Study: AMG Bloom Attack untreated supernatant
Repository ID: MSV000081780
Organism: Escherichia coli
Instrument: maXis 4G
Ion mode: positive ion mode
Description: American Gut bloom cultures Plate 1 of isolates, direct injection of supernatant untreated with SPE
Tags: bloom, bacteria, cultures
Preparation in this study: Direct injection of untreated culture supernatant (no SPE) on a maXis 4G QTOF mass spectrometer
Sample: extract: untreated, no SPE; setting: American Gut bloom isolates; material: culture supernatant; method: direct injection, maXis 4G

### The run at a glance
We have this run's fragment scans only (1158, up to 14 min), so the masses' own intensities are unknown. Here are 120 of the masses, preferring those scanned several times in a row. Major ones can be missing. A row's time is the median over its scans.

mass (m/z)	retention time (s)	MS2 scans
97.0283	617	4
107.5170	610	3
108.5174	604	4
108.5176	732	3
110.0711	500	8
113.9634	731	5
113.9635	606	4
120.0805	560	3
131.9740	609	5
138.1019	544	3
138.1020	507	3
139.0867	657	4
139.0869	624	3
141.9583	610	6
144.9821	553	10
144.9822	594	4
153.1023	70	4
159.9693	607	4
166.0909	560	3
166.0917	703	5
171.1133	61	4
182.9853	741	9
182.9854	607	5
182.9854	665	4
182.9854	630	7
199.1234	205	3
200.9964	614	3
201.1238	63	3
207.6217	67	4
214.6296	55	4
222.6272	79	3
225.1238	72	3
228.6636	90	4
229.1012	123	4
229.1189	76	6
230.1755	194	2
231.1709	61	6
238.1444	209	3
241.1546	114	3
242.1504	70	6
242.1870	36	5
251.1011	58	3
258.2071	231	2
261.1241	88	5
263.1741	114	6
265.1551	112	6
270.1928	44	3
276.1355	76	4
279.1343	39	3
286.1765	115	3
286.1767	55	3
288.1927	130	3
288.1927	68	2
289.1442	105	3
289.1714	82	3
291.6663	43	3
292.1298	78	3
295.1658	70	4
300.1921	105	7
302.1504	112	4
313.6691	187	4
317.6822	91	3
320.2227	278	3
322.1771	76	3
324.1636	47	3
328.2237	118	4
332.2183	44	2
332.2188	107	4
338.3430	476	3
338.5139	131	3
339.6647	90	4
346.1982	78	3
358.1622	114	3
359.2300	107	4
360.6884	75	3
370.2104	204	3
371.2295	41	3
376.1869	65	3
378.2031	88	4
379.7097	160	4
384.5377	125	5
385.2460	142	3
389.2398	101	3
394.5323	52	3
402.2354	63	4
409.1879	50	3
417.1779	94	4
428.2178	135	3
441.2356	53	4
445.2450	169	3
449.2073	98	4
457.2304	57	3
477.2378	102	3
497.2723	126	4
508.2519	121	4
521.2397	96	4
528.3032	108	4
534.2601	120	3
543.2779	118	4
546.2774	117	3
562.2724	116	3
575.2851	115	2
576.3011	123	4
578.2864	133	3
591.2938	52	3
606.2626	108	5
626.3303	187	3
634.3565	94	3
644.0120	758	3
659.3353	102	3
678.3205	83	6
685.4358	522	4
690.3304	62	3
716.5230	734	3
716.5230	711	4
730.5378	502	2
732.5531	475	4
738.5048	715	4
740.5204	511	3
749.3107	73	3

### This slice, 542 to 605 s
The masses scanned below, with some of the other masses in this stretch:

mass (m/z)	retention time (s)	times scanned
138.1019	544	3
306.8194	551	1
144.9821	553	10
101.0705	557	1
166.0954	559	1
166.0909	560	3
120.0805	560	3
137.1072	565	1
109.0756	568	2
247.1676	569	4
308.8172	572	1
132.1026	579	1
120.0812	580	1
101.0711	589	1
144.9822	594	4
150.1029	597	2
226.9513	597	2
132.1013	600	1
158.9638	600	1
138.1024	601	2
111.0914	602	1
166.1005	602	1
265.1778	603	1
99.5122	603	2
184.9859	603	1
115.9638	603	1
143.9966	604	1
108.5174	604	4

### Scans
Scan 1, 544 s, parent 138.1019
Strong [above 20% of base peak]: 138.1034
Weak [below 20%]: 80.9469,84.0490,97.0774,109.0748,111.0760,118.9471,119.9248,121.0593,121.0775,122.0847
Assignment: The ion is C7H12N3+. This scan alone may not settle the call.

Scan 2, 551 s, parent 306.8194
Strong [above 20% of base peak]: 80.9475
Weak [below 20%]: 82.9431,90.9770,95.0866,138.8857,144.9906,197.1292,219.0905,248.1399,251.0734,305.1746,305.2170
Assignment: Likely inorganic or metal-containing ion.

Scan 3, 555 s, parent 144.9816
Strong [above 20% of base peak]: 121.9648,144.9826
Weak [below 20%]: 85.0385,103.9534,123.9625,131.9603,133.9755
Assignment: Likely inorganic or metal-containing ion.

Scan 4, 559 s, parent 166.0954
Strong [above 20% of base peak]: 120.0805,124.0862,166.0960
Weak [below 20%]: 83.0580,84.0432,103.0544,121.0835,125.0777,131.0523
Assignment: By mass alone: 124.0862 C6H10N3+, 120.0805 C8H10N+. Formula: undetermined. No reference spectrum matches.

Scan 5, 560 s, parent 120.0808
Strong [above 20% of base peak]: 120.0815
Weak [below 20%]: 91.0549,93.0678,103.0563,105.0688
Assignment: Tentative composition C8H10N+. This scan alone may not settle the call.

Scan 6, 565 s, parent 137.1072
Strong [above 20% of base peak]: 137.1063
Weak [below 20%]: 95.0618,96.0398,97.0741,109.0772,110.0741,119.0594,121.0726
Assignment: Tentative composition C8H13N2+. This scan alone may not settle the call.

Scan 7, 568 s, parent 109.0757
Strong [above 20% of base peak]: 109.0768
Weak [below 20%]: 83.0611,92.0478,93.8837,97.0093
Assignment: The ion is C6H9N2+. This scan alone may not settle the call.

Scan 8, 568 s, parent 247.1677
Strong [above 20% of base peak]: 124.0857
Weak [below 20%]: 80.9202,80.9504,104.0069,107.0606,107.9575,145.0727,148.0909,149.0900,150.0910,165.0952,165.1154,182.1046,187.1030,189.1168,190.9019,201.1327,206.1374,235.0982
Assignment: Tentative composition C12H19N6+. This scan alone may not settle the call.

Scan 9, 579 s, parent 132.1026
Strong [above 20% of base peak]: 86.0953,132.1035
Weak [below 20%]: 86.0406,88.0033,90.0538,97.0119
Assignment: The ion is C6H14NO2+. This scan alone may not settle the call.

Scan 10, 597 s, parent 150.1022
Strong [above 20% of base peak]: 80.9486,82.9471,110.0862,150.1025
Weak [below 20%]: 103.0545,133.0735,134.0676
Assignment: Tentative composition C8H12N3+. This scan alone may not settle the call.

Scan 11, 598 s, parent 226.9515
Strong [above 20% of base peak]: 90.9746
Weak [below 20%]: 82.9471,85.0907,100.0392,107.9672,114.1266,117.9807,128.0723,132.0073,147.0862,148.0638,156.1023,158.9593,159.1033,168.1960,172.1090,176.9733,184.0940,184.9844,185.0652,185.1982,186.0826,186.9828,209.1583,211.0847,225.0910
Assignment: Likely salt cluster ion. This scan alone may not settle the call.

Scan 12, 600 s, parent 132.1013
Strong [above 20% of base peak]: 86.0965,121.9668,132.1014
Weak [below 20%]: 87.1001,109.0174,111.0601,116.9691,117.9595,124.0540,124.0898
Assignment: [M+H]+ of C6H13NO2; a weak lead is Leucine, CC(C)CC(N)C(=O)O or something close to it. This scan alone may not settle the call.
Annotated peaks:
  86.0965 C5H12N+ loss of CH2O2
  132.1014 C6H14NO2+ precursor

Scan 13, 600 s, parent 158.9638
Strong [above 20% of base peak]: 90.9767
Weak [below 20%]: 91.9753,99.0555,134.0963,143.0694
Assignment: Likely salt cluster ion. This scan alone may not settle the call.

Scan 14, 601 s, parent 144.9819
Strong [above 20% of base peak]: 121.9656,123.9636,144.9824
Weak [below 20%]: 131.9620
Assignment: Likely inorganic or metal-containing ion.

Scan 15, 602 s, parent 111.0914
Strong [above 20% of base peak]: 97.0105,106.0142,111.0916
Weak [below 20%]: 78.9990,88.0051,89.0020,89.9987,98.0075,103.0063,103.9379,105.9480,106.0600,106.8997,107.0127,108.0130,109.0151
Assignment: Tentative composition C6H11N2+. This scan alone may not settle the call.

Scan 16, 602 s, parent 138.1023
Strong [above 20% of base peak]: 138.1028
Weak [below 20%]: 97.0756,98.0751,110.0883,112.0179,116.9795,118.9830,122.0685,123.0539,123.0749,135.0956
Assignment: The ion is C7H12N3+. This scan alone may not settle the call.

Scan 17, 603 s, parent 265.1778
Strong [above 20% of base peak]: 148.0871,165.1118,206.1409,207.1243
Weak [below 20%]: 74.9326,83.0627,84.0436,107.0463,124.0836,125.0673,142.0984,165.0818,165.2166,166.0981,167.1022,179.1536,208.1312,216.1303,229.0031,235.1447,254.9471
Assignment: Tentative composition C12H21N6O+. Another ion of the same compound would help confirm this.
Annotated peaks:
  84.0436 C4H6NO+
  142.0984 C6H12N3O+
  148.0871 C8H10N3+
  166.0981 C8H12N3O+ loss of C4H9N3
  206.1409 C10H16N5+ loss of C2H5NO
  207.1243 C10H15N4O+ loss of C2H6N2
  208.1312 C10H16N4O+•

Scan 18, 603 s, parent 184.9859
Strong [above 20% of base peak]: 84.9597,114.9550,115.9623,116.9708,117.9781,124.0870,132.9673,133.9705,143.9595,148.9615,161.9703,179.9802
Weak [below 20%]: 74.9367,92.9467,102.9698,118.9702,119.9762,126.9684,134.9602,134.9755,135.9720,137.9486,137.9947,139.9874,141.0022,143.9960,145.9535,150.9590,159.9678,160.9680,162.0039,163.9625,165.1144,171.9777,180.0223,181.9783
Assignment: Likely inorganic or metal-containing ion.

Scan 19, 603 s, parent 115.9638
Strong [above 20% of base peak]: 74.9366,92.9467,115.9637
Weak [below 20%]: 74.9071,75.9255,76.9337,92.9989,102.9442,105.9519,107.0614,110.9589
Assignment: Likely inorganic or metal-containing ion.

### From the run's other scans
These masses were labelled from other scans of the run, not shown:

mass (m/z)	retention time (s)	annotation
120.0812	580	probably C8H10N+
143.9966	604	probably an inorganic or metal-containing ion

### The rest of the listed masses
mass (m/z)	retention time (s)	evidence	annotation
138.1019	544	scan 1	probably C7H12N3+
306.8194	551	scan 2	probably an inorganic or metal-containing ion
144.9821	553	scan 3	probably an inorganic or metal-containing ion
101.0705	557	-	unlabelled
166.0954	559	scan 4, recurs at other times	unlabelled (perhaps background, or a peak's tail)
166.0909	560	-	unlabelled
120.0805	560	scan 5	tentatively C8H10N+
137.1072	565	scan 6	tentatively C8H13N2+
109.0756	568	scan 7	probably C6H9N2+
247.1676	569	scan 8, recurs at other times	tentatively C12H19N6+ (perhaps background, or a peak's tail)
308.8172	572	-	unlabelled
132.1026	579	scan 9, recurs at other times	probably C6H14NO2+ (perhaps background, or a peak's tail)
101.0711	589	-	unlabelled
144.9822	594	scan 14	probably an inorganic or metal-containing ion
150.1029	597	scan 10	tentatively C8H12N3+
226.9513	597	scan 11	probably a salt cluster ion
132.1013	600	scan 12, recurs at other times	tentatively Leucine or an isomer, C6H13NO2 [M+H]+ (perhaps background, or a peak's tail)
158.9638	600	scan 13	probably a salt cluster ion
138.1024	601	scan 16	probably C7H12N3+
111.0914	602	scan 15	tentatively C6H11N2+
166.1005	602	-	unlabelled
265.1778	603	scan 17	tentatively C12H21N6O+
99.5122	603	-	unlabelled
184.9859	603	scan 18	probably an inorganic or metal-containing ion
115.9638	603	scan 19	probably an inorganic or metal-containing ion
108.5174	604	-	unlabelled